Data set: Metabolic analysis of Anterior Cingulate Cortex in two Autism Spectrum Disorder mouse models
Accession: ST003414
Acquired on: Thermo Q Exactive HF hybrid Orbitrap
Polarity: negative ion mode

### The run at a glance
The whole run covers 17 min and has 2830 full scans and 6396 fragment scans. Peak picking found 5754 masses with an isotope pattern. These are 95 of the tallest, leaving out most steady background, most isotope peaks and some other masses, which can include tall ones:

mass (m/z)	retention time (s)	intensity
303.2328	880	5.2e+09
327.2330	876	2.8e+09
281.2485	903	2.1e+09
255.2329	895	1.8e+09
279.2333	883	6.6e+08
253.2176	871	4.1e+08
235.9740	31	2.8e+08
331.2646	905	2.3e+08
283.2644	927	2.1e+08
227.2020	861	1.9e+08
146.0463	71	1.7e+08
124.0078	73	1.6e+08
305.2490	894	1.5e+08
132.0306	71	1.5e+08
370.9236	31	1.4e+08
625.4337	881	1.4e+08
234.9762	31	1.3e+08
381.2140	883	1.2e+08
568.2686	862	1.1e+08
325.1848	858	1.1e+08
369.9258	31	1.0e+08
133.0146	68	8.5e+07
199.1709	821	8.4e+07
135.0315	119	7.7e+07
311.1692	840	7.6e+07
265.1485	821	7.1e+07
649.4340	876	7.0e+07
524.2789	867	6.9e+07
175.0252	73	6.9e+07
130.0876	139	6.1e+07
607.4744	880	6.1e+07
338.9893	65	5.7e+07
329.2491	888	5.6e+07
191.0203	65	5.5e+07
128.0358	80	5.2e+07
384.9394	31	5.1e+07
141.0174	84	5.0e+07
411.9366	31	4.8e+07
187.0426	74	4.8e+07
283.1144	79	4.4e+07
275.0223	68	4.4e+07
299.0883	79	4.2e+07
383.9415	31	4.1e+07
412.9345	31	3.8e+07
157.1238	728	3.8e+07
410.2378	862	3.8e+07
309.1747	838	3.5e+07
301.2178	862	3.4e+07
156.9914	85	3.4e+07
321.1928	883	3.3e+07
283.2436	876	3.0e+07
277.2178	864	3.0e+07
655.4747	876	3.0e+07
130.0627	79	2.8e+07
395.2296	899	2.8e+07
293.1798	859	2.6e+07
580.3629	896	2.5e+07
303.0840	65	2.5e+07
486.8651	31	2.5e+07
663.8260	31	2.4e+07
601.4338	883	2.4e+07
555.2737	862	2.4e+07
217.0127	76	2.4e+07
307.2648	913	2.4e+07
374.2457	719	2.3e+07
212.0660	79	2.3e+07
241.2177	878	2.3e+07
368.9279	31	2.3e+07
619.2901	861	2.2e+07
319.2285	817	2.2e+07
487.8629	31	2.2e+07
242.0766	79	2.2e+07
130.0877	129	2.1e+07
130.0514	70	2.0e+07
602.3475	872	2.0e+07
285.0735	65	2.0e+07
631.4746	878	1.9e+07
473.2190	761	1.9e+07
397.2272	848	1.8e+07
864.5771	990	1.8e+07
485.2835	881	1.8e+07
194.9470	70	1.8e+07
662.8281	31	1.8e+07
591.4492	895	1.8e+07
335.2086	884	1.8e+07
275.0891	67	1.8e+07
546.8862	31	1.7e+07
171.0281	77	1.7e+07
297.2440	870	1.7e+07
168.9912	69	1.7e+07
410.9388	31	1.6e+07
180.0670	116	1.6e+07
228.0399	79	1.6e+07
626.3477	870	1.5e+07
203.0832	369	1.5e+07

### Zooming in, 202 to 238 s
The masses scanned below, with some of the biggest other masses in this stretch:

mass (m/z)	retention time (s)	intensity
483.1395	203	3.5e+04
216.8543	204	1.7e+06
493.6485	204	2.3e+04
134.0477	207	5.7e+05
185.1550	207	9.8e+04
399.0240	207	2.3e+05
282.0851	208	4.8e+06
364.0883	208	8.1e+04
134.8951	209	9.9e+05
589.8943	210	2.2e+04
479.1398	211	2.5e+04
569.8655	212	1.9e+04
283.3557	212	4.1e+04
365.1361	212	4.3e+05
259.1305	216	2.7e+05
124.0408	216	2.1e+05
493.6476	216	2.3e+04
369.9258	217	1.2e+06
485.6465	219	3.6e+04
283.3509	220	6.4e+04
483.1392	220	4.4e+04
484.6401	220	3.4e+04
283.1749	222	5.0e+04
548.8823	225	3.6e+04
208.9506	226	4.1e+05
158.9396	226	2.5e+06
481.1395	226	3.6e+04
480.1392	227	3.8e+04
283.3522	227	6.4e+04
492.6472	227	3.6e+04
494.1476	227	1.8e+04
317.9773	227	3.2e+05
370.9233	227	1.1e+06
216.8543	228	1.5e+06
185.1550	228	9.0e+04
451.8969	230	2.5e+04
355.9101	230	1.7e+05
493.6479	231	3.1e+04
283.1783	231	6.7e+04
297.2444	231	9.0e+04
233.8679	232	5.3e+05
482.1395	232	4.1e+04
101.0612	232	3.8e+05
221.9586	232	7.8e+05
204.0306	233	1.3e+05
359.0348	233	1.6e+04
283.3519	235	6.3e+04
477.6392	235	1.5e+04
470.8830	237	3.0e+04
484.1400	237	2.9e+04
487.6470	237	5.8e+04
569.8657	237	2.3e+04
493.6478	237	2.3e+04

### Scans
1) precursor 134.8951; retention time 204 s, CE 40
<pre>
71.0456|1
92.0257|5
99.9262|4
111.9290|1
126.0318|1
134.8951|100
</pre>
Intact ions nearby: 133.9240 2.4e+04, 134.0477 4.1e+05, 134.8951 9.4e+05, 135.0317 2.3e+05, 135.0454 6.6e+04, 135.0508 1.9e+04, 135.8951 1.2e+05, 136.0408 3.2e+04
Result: Reads as inorganic or metal-containing ion. This scan alone may not settle the call. Estimated probability 0.76.

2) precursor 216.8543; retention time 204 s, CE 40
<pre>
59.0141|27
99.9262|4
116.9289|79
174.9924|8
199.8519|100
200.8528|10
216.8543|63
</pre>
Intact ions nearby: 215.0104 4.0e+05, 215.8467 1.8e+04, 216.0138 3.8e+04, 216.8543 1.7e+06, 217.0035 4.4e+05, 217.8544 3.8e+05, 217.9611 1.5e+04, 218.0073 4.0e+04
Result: Reads as inorganic or metal-containing ion. Estimated probability 0.80.

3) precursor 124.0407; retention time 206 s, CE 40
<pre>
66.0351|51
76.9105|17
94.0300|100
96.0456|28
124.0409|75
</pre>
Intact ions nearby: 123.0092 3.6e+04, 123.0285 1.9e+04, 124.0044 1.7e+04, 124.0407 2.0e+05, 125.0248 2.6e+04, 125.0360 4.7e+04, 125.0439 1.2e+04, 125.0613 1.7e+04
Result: Composition C6H6NO2-; not identified further. Estimated probability 1.00.
Fragment ions:
124.0409: C6H6NO2- (precursor)
96.0456: C5H6NO- (loss of CO)
94.0300: C5H4NO- (loss of CH2O)
66.0351: C4H4N- (loss of C2H2O2)

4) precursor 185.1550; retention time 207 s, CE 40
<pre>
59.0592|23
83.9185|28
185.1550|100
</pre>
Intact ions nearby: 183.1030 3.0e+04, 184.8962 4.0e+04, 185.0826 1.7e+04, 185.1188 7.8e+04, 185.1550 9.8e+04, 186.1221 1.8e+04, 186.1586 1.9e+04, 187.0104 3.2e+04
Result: Composition C11H21O2-; not identified further. This scan alone may not settle the call. The spectrum may be mixed.

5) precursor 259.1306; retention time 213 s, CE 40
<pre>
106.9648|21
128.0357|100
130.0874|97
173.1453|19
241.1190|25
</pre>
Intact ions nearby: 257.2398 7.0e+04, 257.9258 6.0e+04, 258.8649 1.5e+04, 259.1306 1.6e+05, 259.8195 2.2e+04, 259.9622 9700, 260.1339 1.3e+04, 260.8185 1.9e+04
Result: Composition C11H19N2O5-; not identified further. Estimated probability 0.99. Likely class: Carboxylic acids and derivatives.
Fragment ions:
130.0874: C6H12NO2- (loss of C5H7NO3)
128.0357: C5H6NO3- (loss of C6H13NO2)

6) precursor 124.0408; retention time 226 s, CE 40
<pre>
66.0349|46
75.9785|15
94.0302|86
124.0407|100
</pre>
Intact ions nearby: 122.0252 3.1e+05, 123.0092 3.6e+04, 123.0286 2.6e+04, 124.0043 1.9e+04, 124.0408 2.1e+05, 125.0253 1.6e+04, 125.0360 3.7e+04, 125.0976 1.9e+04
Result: Composition C6H6NO2-; not identified further. Estimated probability 1.00.
Fragment ions:
124.0407: C6H6NO2- (precursor)
94.0302: C5H4NO- (loss of CH2O)
66.0349: C4H4N- (loss of C2H2O2)

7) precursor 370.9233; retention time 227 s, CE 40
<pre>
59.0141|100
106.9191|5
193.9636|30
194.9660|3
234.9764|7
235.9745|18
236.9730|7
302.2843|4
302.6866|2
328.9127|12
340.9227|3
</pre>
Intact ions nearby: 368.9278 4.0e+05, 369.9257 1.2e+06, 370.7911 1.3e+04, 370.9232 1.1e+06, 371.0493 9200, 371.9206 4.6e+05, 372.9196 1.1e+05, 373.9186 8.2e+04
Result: Reads as inorganic or metal-containing ion. Estimated probability 0.80.

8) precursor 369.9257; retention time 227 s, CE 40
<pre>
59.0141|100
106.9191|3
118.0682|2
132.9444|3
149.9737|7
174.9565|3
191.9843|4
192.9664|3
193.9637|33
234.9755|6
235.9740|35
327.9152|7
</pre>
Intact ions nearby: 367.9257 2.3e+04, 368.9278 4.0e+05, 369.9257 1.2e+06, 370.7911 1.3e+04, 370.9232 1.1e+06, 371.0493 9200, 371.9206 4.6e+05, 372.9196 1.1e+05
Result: Reads as inorganic or metal-containing ion. Estimated probability 0.80.

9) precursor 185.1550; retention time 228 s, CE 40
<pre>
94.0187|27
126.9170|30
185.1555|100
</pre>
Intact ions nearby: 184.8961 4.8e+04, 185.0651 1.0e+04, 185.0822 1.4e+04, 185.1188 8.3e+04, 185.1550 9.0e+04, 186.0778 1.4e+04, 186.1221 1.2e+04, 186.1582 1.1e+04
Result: Tentative composition C11H21O2-. This scan alone may not settle the call. The spectrum may be mixed.

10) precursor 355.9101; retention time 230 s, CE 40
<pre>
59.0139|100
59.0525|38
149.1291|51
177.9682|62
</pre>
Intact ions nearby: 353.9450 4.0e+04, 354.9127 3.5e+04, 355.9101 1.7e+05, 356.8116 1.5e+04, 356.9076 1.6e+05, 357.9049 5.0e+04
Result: Reads as inorganic or metal-containing ion. This scan alone may not settle the call. Estimated probability 0.78.

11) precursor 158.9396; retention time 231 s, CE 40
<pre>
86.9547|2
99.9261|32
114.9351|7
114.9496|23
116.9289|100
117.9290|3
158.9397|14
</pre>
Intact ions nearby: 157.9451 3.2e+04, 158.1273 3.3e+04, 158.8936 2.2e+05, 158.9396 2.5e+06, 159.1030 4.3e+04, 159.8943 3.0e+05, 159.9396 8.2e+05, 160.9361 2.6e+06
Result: Reads as inorganic or metal-containing ion. Estimated probability 0.80.

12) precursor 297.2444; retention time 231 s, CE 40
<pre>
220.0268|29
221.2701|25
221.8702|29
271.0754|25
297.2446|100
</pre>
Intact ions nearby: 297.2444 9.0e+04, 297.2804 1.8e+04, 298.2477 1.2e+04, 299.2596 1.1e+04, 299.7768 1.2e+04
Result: Composition C18H33O3-; not identified further. Much of the strong signal is not assigned to this ion.

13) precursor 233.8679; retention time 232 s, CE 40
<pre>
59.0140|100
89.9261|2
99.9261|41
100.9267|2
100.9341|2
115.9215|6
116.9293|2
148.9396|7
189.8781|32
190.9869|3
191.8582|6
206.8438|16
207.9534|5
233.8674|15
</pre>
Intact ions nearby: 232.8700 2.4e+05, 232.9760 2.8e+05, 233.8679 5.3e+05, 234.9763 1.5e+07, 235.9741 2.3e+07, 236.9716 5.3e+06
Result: Reads as inorganic or metal-containing ion. Estimated probability 0.80.

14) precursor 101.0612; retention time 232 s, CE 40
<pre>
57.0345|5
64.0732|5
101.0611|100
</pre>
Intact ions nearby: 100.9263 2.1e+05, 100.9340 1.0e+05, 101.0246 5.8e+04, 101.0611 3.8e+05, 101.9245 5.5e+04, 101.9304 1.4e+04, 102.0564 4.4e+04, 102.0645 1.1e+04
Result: Likely formula C5H10O2 ([M-H]-, ion C5H9O2-). This scan alone may not settle the call. Estimated probability 0.88.
Ranked candidates for C5H10O2 [M-H]-:
isovalerate, CC(C)CC(=O)O 0.10
2-methylbutanoate, CCC(C)C(=O)O 0.03
Pivalic acid, CC(C)(C)C(=O)O 0.03
other 0.84
Fragment ions:
101.0611: C5H9O2- (precursor)
57.0345: C3H5O- (loss of C2H4O)

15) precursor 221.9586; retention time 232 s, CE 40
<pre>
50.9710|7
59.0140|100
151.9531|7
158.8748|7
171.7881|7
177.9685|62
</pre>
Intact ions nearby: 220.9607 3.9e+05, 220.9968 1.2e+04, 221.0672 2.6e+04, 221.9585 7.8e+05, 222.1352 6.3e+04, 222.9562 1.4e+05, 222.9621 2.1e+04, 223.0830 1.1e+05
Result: Mass differences fit CO2 to 177.9685.

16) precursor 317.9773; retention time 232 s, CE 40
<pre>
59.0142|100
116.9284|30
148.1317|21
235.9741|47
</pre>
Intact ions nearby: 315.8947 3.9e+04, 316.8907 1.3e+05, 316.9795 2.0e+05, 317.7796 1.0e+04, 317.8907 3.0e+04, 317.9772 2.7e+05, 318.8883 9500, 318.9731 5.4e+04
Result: Likely salt cluster ion: C6H11NO8PNaK-. Estimated probability 0.84.

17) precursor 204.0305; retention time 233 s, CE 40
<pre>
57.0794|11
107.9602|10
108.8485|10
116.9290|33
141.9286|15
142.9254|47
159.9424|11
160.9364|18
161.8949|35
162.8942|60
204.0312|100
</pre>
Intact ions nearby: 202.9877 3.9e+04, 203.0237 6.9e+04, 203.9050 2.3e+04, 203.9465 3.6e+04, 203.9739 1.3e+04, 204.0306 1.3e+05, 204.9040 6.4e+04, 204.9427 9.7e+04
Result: Reads as inorganic or metal-containing ion. Estimated probability 0.80.

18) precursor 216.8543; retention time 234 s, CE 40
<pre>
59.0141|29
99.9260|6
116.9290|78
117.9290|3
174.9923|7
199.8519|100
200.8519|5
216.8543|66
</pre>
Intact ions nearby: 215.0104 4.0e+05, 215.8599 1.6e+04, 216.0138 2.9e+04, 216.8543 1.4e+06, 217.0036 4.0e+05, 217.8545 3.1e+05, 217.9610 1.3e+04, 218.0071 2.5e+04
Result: Reads as inorganic or metal-containing ion. Estimated probability 0.80.

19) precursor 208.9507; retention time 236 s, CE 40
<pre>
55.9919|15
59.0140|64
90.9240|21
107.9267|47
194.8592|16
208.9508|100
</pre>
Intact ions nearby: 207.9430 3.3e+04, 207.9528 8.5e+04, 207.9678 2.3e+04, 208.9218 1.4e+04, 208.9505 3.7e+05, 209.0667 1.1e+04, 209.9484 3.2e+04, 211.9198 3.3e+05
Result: Reads as inorganic or metal-containing ion. This scan alone may not settle the call. Estimated probability 0.78.

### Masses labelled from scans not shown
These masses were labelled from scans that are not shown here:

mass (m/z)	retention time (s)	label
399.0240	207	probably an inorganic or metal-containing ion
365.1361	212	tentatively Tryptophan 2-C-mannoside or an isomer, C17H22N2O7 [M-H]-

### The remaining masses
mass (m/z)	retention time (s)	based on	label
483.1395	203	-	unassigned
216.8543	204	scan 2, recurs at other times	probably an inorganic or metal-containing ion (perhaps background, or a peak's tail)
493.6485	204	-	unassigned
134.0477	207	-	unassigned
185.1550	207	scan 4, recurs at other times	probably C11H21O2- (the spectrum may be mixed) (perhaps background, or a peak's tail)
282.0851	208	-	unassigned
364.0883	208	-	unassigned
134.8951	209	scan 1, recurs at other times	probably an inorganic or metal-containing ion (perhaps background, or a peak's tail)
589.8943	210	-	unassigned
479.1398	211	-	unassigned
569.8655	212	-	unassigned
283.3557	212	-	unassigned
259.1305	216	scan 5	C11H19N2O5-
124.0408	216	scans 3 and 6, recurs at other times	C6H6NO2- (perhaps background, or a peak's tail)
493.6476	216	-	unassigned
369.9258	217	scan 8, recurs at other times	probably an inorganic or metal-containing ion (perhaps background, or a peak's tail)
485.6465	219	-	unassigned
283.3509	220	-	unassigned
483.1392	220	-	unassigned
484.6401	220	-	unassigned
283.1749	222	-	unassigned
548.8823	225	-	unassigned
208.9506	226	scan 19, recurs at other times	probably an inorganic or metal-containing ion (perhaps background, or a peak's tail)
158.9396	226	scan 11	probably an inorganic or metal-containing ion
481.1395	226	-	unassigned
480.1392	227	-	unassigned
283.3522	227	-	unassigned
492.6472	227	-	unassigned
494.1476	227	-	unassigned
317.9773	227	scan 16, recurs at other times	probably a salt cluster ion (perhaps background, or a peak's tail)
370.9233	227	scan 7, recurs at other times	probably an inorganic or metal-containing ion (perhaps background, or a peak's tail)
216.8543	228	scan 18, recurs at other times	probably an inorganic or metal-containing ion (perhaps background, or a peak's tail)
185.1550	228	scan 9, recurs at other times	tentatively C11H21O2- (the spectrum may be mixed) (perhaps background, or a peak's tail)
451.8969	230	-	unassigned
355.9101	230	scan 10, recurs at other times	probably an inorganic or metal-containing ion (perhaps background, or a peak's tail)
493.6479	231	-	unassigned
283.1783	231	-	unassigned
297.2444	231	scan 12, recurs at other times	probably C18H33O3- (the spectrum may be mixed) (perhaps background, or a peak's tail)
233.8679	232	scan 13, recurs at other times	probably an inorganic or metal-containing ion (perhaps background, or a peak's tail)
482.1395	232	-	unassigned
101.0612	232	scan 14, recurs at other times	probably C5H10O2 [M-H]- (perhaps background, or a peak's tail)
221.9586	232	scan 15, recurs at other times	unassigned (perhaps background, or a peak's tail)
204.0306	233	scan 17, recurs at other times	probably an inorganic or metal-containing ion (perhaps background, or a peak's tail)
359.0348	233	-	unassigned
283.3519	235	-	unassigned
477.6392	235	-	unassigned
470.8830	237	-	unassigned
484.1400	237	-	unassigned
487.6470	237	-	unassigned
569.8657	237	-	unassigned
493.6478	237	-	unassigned